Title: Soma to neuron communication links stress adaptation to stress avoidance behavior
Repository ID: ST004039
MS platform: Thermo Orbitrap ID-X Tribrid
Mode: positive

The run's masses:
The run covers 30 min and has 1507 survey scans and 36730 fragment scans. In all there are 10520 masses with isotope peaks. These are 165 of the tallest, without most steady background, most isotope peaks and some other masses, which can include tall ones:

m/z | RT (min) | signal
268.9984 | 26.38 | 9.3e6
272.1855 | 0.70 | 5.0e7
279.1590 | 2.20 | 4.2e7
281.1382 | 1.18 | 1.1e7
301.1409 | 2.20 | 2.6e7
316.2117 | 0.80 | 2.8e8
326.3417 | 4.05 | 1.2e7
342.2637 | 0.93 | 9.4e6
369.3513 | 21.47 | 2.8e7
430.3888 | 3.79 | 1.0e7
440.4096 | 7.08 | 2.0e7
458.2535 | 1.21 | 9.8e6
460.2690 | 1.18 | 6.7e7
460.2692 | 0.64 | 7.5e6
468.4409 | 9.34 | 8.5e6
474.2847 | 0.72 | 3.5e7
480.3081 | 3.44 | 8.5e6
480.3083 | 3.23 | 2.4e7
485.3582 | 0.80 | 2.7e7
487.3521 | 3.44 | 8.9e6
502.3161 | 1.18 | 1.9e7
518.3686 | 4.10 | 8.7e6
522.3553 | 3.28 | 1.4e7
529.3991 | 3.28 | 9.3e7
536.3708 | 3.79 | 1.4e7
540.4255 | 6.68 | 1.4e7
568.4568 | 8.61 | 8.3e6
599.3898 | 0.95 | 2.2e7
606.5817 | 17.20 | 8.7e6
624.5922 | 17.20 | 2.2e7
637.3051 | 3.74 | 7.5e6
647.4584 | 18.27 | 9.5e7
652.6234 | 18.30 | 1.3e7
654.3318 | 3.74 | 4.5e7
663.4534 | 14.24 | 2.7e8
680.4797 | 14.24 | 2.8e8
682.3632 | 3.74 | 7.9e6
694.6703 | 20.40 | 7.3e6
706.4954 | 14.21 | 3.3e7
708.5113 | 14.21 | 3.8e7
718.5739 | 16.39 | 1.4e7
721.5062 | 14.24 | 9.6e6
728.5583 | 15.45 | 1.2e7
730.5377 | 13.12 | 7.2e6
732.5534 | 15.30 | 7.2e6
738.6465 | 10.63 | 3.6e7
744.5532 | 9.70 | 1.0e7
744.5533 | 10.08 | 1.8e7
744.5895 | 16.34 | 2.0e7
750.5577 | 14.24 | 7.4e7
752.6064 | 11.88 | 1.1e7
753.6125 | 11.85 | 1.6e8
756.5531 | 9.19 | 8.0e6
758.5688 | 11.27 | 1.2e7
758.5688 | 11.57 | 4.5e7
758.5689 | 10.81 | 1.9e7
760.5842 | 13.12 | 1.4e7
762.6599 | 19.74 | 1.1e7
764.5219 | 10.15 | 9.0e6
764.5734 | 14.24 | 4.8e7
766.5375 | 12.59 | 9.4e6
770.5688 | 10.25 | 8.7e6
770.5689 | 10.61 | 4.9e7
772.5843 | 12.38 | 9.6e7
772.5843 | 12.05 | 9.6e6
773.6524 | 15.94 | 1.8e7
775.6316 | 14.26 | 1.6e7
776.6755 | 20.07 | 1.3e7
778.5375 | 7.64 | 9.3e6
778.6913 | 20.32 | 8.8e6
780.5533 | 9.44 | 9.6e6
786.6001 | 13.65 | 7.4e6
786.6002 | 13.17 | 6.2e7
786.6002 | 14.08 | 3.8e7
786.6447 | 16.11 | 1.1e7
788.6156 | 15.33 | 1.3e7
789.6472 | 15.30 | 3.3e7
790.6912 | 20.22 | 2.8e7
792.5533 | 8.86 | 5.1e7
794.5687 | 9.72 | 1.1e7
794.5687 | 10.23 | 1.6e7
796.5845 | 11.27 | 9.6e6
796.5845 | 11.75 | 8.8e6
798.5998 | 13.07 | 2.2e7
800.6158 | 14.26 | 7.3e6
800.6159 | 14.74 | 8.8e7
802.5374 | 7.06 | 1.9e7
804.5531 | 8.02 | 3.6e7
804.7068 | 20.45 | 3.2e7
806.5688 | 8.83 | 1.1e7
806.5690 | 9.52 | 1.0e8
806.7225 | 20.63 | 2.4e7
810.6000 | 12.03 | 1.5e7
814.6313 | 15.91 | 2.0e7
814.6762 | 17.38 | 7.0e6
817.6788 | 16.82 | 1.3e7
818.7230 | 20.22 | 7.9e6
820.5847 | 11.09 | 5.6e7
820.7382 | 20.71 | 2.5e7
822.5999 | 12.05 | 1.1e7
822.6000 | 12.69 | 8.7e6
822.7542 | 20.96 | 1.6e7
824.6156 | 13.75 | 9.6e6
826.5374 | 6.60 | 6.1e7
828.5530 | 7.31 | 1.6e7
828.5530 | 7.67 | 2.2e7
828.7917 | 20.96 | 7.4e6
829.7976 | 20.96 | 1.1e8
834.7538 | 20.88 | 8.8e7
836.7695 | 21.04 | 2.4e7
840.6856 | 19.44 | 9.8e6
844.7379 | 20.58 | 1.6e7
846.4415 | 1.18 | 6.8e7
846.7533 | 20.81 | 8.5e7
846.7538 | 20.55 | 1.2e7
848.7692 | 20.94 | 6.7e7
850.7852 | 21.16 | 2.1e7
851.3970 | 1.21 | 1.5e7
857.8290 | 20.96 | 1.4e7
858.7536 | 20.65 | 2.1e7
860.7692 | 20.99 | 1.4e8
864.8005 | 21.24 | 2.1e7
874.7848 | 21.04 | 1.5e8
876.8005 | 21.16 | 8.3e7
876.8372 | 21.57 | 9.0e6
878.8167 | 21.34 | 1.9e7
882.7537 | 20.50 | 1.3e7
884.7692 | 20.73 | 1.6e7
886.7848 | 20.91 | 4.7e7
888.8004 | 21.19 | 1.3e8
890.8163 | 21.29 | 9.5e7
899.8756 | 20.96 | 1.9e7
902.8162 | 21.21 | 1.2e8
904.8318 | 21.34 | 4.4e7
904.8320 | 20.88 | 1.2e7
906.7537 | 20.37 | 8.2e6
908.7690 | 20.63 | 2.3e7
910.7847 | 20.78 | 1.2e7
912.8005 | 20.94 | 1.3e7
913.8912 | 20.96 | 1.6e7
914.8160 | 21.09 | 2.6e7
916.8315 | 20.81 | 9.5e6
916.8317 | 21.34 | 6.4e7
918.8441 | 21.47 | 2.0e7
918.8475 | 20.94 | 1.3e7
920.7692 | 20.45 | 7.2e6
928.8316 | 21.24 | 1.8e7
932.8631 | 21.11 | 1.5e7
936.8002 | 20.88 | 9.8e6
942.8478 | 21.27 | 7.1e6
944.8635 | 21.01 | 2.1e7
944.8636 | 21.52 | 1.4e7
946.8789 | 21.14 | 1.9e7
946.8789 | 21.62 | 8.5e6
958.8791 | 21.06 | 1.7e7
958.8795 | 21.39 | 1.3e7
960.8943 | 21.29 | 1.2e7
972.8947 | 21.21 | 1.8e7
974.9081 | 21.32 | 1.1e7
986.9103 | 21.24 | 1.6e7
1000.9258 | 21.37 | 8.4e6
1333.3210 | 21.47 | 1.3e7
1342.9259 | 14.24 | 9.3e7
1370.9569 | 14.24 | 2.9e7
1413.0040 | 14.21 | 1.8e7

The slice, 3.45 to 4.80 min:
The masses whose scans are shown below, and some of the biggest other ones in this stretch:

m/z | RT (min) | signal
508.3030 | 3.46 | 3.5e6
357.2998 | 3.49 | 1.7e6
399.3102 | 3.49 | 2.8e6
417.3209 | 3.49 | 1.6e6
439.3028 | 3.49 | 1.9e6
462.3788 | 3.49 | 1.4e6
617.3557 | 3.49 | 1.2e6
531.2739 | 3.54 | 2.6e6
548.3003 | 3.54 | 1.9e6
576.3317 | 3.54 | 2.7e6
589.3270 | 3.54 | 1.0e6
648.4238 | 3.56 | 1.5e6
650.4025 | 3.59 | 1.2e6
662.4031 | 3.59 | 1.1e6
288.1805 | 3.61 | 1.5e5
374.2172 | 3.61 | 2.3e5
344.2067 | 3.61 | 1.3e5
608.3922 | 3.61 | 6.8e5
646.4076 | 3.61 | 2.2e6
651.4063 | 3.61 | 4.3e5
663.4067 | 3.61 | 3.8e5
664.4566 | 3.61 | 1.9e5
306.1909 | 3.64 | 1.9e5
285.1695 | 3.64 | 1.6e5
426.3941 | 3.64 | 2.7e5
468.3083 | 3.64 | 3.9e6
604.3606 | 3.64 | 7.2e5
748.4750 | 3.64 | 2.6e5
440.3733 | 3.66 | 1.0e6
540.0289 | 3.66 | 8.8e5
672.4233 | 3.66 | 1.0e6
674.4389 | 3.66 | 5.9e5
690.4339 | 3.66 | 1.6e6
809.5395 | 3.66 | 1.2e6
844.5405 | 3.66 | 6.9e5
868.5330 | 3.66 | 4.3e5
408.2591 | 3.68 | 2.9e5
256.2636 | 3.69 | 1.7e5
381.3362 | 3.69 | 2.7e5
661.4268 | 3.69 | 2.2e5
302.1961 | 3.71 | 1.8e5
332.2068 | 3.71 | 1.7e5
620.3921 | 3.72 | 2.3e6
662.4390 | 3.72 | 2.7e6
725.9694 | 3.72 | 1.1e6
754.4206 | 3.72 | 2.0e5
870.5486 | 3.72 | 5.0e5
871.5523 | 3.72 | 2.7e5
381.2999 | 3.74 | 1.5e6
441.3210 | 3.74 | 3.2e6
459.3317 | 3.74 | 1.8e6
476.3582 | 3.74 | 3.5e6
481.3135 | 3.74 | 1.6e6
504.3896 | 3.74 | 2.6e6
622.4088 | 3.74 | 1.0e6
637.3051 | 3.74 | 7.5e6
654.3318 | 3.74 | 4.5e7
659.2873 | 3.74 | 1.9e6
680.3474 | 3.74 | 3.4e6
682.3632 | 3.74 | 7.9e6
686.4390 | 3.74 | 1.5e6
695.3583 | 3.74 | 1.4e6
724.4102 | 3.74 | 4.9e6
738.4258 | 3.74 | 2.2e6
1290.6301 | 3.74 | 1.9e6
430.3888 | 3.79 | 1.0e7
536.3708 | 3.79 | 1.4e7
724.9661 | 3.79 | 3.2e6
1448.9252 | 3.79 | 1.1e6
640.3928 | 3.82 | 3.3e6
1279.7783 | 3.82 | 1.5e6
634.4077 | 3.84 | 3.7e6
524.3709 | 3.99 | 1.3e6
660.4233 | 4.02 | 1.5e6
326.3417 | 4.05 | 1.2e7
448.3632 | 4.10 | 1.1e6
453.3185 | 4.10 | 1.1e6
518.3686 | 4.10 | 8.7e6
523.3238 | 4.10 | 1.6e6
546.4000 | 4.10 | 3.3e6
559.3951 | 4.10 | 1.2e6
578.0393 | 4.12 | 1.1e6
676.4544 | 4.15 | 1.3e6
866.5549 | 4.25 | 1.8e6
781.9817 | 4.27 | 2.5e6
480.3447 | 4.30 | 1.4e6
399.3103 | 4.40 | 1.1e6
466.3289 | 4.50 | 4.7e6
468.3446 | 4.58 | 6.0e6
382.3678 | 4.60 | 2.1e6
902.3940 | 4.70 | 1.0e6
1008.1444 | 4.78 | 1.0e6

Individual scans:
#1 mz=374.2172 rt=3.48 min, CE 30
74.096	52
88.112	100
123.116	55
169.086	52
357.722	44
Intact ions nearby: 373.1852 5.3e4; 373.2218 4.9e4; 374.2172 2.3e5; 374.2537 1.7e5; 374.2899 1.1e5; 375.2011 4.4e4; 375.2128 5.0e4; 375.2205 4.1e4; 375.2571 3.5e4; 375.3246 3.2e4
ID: Best ion formula, uncertain: C18H32NO7+. (p = 0.72) The spectrum may be mixed.
Peaks: 74.096: C4H12N+; 88.112: C5H14N+; 123.116: C9H15+; 169.086: C9H13O3+

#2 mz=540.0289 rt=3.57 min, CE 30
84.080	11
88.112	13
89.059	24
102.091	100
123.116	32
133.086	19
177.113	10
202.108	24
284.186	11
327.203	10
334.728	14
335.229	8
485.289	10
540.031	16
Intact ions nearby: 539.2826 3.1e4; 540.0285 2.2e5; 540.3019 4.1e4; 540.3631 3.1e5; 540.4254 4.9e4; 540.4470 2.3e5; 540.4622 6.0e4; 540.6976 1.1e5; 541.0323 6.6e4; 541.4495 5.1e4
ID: Low-mass fragments fit 133.086 C6H13O3+, 123.116 C9H15+, 102.091 C5H12NO+, 89.059 C4H9O2+, 88.112 C5H14N+, 84.080 C5H10N+. Commonly read as 133.086 (polyethylene glycol unit), 89.059 (polyethylene glycol unit), though other structures fit. Formula: undetermined. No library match. The spectrum may be mixed.

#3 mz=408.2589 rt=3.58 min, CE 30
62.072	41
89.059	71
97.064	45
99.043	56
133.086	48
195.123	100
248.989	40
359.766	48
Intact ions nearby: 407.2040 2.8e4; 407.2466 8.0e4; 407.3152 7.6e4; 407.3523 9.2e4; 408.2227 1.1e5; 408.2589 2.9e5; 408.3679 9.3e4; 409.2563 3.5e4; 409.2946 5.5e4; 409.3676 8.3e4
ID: Best ion formula, uncertain: C19H38NO8+. This ion alone may not settle the call.

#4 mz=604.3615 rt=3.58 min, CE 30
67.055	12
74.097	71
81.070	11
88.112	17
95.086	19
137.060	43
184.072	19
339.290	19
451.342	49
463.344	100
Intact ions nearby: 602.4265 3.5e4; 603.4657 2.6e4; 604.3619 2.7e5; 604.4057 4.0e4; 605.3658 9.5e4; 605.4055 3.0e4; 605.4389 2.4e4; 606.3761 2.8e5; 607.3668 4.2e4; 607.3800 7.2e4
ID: Best ion formula, uncertain: C30H55NO9P+. This spectrum alone may not be enough to confirm it. (p = 0.73).
Peaks: 67.055: C5H7+; 74.097: C4H12N+; 81.070: C6H9+; 88.112: C5H14N+; 95.086: C7H11+; 137.060: C8H9O2+; 339.290: C21H39O3+

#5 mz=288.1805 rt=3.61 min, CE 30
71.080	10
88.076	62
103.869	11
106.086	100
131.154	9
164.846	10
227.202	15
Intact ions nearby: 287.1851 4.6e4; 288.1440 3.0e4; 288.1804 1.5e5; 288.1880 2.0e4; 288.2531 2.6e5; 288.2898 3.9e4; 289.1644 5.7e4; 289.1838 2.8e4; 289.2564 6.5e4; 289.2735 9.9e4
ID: Best ion formula, uncertain: C14H26NO5+. This ion alone may not settle the call. (p = 0.58) The spectrum may be mixed.
Peaks: 88.076: C4H10NO+; 106.086: C4H12NO2+

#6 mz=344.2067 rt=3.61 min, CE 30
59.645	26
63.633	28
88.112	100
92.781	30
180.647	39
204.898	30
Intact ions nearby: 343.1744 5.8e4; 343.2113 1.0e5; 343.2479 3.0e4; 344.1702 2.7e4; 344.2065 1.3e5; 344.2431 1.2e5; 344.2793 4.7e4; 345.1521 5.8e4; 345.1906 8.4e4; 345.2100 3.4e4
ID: Best ion formula, uncertain: C17H30NO6+. This ion alone may not settle the call. Some main peaks are unassigned, so the spectrum may be mixed. The spectrum may be mixed.

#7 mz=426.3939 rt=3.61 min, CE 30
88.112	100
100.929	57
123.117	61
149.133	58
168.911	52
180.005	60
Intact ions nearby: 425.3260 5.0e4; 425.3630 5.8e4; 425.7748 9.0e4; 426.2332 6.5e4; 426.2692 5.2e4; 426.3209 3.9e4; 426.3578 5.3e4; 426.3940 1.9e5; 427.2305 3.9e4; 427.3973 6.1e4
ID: Best ion formula, uncertain: C26H52NO3+. (p = 0.77) The spectrum may be mixed.
Peaks: 88.112: C5H14N+; 123.117: C9H15+; 149.133: C11H17+

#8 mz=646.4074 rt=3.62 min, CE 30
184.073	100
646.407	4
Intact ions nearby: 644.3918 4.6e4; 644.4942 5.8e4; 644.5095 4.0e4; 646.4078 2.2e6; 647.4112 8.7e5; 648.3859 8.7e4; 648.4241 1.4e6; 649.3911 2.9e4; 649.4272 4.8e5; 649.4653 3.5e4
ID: Best ion formula, uncertain: C33H61NO9P+.
Peaks: 184.073: C5H15NO4P+; 646.407: C33H61NO9P+ precursor

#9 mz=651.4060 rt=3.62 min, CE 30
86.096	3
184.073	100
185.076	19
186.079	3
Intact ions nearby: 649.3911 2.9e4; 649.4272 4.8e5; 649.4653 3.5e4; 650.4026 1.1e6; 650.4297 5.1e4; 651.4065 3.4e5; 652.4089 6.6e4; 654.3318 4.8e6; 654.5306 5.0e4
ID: The ion is C32H61NO10P+. The selected precursor is its M+1 isotope peak. (p = 0.97)

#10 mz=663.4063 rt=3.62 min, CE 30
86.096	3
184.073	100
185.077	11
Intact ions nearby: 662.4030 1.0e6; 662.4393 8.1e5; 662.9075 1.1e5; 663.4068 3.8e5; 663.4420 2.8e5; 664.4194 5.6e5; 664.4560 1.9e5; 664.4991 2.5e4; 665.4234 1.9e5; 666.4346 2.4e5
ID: Probably PS 27:2, C33H60NO10P, as [M+H]+. The selected precursor is its M+1 isotope peak. (p = 0.83) The spectrum may be mixed.

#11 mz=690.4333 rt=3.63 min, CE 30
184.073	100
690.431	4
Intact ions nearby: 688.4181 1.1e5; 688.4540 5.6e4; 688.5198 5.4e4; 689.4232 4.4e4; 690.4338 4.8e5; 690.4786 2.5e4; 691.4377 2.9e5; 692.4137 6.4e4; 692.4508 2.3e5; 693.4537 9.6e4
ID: A weak lead: PS 29:2, C35H64NO10P, [M+H]+. (p = 0.56).
Peaks: 184.073: C5H15NO4P+; 690.431: C35H65NO10P+ precursor

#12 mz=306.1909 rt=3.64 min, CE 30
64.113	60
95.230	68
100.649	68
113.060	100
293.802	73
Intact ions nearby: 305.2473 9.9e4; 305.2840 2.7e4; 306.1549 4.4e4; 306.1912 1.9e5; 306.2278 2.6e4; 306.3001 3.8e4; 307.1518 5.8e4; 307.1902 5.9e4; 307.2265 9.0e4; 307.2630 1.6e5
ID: The ion is C14H28NO6+. This scan alone may not settle the call. Some main peaks are unassigned, so the spectrum may be mixed.

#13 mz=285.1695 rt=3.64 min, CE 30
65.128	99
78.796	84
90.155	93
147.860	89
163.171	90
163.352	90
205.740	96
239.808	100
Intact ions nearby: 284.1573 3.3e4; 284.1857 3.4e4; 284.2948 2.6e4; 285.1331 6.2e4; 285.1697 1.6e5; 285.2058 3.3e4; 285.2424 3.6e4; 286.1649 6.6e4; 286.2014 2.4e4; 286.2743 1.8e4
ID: Best ion formula, uncertain: C15H25O5+. This ion alone may not settle the call. Some main peaks are unassigned, so the spectrum may be mixed.

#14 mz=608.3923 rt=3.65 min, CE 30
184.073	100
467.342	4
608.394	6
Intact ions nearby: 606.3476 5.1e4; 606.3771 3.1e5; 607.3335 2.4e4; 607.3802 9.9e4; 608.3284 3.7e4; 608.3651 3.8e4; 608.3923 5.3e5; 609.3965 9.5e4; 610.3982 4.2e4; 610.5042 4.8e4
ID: A weak lead: PC 22:1;O, C30H58NO9P, [M+H]+. (p = 0.76).
Peaks: 184.073: C5H15NO4P+; 608.394: C30H59NO9P+ precursor

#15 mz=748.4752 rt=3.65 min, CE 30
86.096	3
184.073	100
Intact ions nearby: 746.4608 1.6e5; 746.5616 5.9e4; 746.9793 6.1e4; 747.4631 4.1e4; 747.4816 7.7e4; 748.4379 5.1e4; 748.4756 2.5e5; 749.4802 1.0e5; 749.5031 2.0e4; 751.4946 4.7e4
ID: A weak lead: PC 30:3;O3, C38H70NO11P, [M+H]+. (p = 0.60).
Peaks: 184.073: C5H15NO4P+

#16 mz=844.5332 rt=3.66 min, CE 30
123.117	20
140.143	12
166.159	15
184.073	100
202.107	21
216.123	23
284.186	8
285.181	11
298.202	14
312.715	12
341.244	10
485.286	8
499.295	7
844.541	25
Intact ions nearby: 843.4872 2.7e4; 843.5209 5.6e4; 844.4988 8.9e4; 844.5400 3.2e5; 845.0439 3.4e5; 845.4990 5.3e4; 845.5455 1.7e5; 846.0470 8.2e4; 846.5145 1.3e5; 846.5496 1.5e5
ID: Best ion formula, uncertain: C44H79NO12P+. (p = 0.56) The spectrum may be mixed.
Peaks: 123.117: C9H15+; 140.143: C9H18N+; 166.159: C11H20N+; 184.073: C5H15NO4P+; 202.107: C9H16NO4+; 216.123: C10H18NO4+; 284.186: C15H26NO4+; 341.244: C16H38O5P+; 485.286: C22H46O9P+; 844.541: C44H79NO12P+ precursor

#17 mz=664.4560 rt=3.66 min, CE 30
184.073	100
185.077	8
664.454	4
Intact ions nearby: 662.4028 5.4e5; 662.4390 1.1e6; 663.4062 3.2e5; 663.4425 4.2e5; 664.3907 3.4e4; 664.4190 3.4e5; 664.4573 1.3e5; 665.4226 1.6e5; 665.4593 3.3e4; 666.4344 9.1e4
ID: Ion C34H67NO9P+, likely [M+H]+ of C34H66NO9P; structure open. (p = 0.84) The spectrum may be mixed.
Peaks: 184.073: C5H15NO4P+; 664.454: C34H67NO9P+ precursor

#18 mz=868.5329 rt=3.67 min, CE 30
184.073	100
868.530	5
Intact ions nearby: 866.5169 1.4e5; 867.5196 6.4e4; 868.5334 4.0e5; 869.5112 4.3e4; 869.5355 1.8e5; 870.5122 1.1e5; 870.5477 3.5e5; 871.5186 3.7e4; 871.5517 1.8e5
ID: Best ion formula, uncertain: C46H79NO12P+. (p = 0.69).
Peaks: 184.073: C5H15NO4P+; 868.530: C46H79NO12P+ precursor

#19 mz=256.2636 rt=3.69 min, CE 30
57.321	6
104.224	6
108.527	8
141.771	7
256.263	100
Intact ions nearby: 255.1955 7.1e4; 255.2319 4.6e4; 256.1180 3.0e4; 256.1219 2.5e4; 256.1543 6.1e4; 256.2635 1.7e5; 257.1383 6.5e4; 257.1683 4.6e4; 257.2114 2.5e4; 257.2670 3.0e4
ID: The ion is C16H34NO+. May be an in-source fragment.

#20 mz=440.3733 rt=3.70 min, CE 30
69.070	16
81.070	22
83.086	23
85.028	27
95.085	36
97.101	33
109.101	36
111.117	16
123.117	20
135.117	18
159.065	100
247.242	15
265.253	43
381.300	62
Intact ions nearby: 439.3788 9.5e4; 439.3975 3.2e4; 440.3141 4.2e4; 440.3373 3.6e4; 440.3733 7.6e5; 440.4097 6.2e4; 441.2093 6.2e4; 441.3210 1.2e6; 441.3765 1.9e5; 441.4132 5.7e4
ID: Probably CAR 19:1, C26H50NO4, as [M]+. (p = 0.72).
Peaks: 69.070: C5H9+; 81.070: C6H9+; 83.086: C6H11+; 85.028: C4H5O2+; 95.085: C7H11+; 97.101: C7H13+; 109.101: C8H13+; 111.117: C8H15+; 123.117: C9H15+; 135.117: C10H15+; 159.065: C7H11O4+; 247.242: C18H31+

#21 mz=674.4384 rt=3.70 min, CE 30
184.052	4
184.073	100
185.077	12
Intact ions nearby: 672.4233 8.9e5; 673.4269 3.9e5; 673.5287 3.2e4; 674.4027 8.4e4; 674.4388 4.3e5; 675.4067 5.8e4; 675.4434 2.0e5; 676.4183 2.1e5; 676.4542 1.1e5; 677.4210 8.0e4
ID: Best ion formula, uncertain: C35H65NO9P+. (p = 0.84).
Peaks: 184.073: C5H15NO4P+

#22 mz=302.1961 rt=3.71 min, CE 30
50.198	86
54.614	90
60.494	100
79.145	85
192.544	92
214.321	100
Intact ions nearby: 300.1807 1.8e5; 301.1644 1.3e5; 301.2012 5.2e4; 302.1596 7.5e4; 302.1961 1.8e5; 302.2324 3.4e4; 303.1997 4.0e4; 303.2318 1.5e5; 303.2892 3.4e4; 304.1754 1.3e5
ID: The ion is C15H28NO5+. This scan alone may not settle the call. Some main peaks are unassigned, so the spectrum may be mixed.

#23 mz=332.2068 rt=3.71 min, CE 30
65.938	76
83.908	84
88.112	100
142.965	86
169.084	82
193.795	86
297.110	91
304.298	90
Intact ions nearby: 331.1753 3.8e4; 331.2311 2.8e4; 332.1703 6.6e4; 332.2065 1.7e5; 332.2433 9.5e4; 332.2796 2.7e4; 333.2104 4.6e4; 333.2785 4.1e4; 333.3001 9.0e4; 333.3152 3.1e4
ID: Best ion formula, uncertain: C16H30NO6+. This scan alone may not settle the call. Some main peaks are unassigned, so the spectrum may be mixed. The spectrum may be mixed.

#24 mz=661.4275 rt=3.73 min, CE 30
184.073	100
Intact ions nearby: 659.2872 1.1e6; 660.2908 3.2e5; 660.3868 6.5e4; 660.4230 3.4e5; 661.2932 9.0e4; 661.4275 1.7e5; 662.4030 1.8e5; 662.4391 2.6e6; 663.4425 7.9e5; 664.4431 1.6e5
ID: A weak lead: PS O-28:3, C34H62NO9P, [M+H]+. The selected precursor is its M+1 isotope peak. (p = 0.60)

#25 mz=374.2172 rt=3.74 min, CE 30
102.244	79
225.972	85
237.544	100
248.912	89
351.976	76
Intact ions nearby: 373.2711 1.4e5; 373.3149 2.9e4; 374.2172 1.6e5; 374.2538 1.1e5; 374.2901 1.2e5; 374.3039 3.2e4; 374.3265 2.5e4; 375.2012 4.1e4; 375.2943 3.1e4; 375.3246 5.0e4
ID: Best ion formula, uncertain: C18H32NO7+. This scan alone may not settle the call. Some main peaks are unassigned, so the spectrum may be mixed. The spectrum may be mixed.

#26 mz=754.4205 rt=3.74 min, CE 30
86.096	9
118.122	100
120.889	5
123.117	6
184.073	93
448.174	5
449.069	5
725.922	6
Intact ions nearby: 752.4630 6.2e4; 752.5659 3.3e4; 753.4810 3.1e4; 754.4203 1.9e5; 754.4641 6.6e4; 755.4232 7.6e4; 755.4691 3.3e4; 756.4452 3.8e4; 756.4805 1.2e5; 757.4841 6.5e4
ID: Low-mass fragments fit 123.117 C9H15+, 118.122 C6H16NO+, 86.096 C5H12N+. Candidate ion formulas, none certain: C44H62NNaO6P+, score 0.09. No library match.

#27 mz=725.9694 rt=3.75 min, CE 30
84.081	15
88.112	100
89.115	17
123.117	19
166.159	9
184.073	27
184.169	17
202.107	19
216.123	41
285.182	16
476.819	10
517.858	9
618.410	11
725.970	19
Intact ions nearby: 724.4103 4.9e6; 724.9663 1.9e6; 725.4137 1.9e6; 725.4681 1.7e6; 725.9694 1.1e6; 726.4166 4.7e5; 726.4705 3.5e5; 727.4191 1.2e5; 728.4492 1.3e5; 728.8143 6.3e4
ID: Reads as multiply charged ion. This ion alone may not settle the call. (p = 0.90) The spectrum may be mixed.

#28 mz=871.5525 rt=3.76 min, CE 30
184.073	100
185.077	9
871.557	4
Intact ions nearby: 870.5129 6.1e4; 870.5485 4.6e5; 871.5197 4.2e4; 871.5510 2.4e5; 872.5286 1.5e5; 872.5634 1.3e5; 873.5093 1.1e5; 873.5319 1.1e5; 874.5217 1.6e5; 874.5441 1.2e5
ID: Best ion formula, uncertain: C46H81NO12P+. The selected precursor is its M+1 isotope peak. (p = 0.81)

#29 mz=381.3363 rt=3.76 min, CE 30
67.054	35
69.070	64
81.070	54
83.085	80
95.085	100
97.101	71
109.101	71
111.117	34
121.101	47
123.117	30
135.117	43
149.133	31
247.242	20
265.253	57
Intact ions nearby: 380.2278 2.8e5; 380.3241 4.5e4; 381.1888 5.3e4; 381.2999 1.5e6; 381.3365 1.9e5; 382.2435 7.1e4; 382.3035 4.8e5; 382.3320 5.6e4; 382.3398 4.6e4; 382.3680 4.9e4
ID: The ion is C24H45O3+. (p = 1.00).
Peaks: 67.054: C5H7+; 69.070: C5H9+; 81.070: C6H9+; 83.085: C6H11+; 95.085: C7H11+; 97.101: C7H13+; 109.101: C8H13+; 111.117: C8H15+; 121.101: C9H13+; 123.117: C9H15+; 135.117: C10H15+; 149.133: C11H17+; 247.242: C18H31+; 265.253: C18H33O+

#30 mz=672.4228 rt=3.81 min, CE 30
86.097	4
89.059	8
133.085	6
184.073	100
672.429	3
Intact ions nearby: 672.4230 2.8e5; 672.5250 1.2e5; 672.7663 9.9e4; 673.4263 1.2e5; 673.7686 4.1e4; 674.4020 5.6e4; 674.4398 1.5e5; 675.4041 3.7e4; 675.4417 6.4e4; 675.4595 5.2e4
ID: Ion C35H63NO9P+, likely [M+H]+ of C35H62NO9P; structure open. (p = 0.85).
Peaks: 184.073: C5H15NO4P+; 672.429: C35H63NO9P+ precursor

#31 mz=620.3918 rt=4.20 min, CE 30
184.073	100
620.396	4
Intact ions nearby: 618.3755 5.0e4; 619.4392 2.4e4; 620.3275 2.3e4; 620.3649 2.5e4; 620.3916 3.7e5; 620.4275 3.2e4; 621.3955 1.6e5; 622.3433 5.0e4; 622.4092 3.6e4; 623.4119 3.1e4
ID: The ion is C31H59NO9P+. (p = 0.98).
Peaks: 184.073: C5H15NO4P+; 620.396: C31H59NO9P+ precursor

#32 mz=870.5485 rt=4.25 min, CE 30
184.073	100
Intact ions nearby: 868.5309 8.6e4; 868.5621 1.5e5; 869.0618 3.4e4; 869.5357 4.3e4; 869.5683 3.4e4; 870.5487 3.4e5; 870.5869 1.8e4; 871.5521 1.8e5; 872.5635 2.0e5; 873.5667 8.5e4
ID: Best ion formula, uncertain: C46H81NO12P+. (p = 0.76).
Peaks: 184.073: C5H15NO4P+
Ranked candidates: CCCCCC(O)C=CC1C(=O)CC(O)C1CCCCCCC(=O)OC(COC(=O)CCCCCCCCc1oc(CCC)c(C)c1C)COP(=O)(O)OCC[N+](C)(C)C as [M+H]+ (0.15); CCCCCC(O)C=CC1C(=O)CC(O)C1CCCCCCC(=O)OCC(COP(=O)(O)OCC[N+](C)(C)C)OC(=O)CCCCCCCCc1oc(CCC)c(C)c1C as [M+H]+ (0.08); CCC=CCC(C=CC1C2CC(OO2)C1CC=CCCCC(=O)OC(COC(=O)CCCCCCCC=CCCCCCCCC)COP(=O)([O-])OCC[N+](C)(C)C)OO as [M+H]+ (0.03); none of these (0.74)

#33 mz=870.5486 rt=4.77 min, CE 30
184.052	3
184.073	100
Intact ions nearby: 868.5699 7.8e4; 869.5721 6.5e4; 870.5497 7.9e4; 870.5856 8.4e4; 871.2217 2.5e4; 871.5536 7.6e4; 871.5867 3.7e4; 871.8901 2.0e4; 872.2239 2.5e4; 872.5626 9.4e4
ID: Ion C46H81NO12P+, likely [M+H]+ of C46H80NO12P; structure open. (p = 0.72) The spectrum may be mixed.
Peaks: 184.073: C5H15NO4P+

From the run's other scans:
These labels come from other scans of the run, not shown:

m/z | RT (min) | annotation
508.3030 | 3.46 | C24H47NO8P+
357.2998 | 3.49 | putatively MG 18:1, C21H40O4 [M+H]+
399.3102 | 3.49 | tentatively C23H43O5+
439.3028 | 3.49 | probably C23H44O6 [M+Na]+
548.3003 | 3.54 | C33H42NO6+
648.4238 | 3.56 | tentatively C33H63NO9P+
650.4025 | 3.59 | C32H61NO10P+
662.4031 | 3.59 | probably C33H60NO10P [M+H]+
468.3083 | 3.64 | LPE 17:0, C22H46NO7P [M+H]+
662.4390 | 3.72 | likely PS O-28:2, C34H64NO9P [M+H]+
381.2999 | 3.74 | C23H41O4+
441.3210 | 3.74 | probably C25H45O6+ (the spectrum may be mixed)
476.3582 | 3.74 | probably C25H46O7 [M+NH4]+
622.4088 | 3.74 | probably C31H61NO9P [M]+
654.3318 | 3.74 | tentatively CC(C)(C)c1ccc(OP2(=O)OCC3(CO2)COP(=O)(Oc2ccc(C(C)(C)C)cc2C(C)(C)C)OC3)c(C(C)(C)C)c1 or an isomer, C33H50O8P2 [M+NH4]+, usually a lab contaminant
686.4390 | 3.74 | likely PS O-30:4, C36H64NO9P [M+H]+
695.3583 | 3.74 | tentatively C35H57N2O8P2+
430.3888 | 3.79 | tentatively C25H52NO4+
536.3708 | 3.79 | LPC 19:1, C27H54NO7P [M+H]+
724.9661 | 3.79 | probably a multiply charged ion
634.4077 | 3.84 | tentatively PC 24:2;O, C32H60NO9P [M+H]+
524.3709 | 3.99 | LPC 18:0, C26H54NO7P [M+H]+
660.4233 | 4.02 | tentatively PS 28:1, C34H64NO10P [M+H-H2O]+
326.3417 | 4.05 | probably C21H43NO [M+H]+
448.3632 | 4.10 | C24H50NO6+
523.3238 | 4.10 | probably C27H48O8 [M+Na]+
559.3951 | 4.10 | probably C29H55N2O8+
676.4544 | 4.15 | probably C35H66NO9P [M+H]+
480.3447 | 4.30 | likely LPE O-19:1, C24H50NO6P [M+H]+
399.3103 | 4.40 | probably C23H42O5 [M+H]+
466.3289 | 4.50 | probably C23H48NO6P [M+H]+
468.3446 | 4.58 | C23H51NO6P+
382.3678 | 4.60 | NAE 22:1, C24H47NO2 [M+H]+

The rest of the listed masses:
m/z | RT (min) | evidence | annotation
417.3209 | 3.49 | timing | probably [M+H]+ of the molecule that gives 439.3028 (C23H44O6)
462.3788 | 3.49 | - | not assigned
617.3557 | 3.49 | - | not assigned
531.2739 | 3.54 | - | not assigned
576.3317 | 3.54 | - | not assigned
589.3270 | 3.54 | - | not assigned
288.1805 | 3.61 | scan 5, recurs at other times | tentatively C14H26NO5+ (the spectrum may be mixed) (perhaps background, or a peak's tail)
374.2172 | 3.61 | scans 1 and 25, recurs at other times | tentatively C18H32NO7+ (the spectrum may be mixed) (perhaps background, or a peak's tail)
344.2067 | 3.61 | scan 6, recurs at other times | tentatively C17H30NO6+ (the spectrum may be mixed) (perhaps background, or a peak's tail)
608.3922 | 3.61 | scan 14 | tentatively PC 22:1;O, C30H58NO9P [M+H]+
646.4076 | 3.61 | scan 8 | tentatively C33H61NO9P+
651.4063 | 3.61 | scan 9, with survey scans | probably an isotope peak of 650.4025
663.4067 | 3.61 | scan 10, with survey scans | probably an isotope peak of 662.4031
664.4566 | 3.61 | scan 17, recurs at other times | probably C34H66NO9P [M+H]+ (the spectrum may be mixed) (perhaps background, or a peak's tail)
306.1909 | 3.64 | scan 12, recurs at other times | probably C14H28NO6+ (the spectrum may be mixed) (perhaps background, or a peak's tail)
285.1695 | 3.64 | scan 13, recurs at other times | tentatively C15H25O5+ (the spectrum may be mixed) (perhaps background, or a peak's tail)
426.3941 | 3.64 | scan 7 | tentatively C26H52NO3+ (the spectrum may be mixed)
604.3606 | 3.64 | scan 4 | tentatively C30H55NO9P+
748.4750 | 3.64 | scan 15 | tentatively PC 30:3;O3, C38H70NO11P [M+H]+
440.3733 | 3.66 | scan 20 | likely CAR 19:1, C26H50NO4 [M]+
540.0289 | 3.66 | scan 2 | not assigned
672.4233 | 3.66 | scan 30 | probably C35H62NO9P [M+H]+
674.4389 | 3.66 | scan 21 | tentatively C35H65NO9P+
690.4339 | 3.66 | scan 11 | tentatively PS 29:2, C35H64NO10P [M+H]+
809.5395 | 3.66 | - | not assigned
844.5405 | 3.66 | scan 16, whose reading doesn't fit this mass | not assigned
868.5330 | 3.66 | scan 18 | tentatively C46H79NO12P+
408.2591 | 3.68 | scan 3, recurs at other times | tentatively C19H38NO8+ (perhaps background, or a peak's tail)
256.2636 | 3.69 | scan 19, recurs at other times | probably C16H34NO+ (perhaps background, or a peak's tail)
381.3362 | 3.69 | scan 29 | C24H45O3+
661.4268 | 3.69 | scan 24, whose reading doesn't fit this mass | not assigned
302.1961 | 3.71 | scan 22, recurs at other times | probably C15H28NO5+ (the spectrum may be mixed) (perhaps background, or a peak's tail)
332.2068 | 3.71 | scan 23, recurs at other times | tentatively C16H30NO6+ (the spectrum may be mixed) (perhaps background, or a peak's tail)
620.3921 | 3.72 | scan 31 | C31H59NO9P+
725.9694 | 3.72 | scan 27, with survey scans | probably an isotope peak of 724.9661
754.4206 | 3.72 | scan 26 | not assigned
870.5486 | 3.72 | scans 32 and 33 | probably C46H80NO12P [M+H]+ (the spectrum may be mixed)
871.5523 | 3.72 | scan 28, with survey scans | probably an isotope peak of 870.5486
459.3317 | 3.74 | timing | probably [M+H]+ of the molecule that gives 476.3582 (C25H46O7)
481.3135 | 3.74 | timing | probably [M+Na]+ of the molecule that gives 476.3582 (C25H46O7)
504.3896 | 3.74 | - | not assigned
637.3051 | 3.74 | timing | probably [M+H]+ of the molecule that gives 654.3318 (C33H50O8P2), usually a lab contaminant
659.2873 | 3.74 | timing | probably [M+Na]+ of the molecule that gives 654.3318 (C33H50O8P2), usually a lab contaminant
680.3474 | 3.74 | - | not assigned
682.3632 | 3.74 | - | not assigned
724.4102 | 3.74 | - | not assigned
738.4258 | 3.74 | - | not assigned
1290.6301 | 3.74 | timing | probably [2M+NH4]+ of the molecule that gives 654.3318 (C33H50O8P2), usually a lab contaminant
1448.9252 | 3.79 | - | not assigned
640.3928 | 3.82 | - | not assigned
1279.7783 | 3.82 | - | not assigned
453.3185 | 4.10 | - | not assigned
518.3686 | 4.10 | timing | probably [M+NH4]+ of the molecule that gives 523.3238 (C27H48O8)
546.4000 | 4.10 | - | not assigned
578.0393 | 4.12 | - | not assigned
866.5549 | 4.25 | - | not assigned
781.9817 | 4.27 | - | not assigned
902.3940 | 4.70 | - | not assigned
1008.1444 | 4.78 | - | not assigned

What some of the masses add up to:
- At 3.49 min, 2 masses probably come from one molecule, C23H44O6: 439.3028 [M+Na]+ and 417.3209 [M+H]+.
- At 3.74 min, 4 masses probably come from one molecule, tentatively CC(C)(C)c1ccc(OP2(=O)OCC3(CO2)COP(=O)(Oc2ccc(C(C)(C)C)cc2C(C)(C)C)OC3)c(C(C)(C)C)c1 or an isomer (C33H50O8P2), usually a lab contaminant: 654.3318 [M+NH4]+, 637.3051 [M+H]+, 659.2873 [M+Na]+ and 1290.6301 [2M+NH4]+.
- At 3.74 min, 3 masses probably come from one molecule, C25H46O7: 476.3582 [M+NH4]+, 459.3317 [M+H]+ and 481.3135 [M+Na]+.
- At 4.10 min, 2 masses probably come from one molecule, C27H48O8: 523.3238 [M+Na]+ and 518.3686 [M+NH4]+.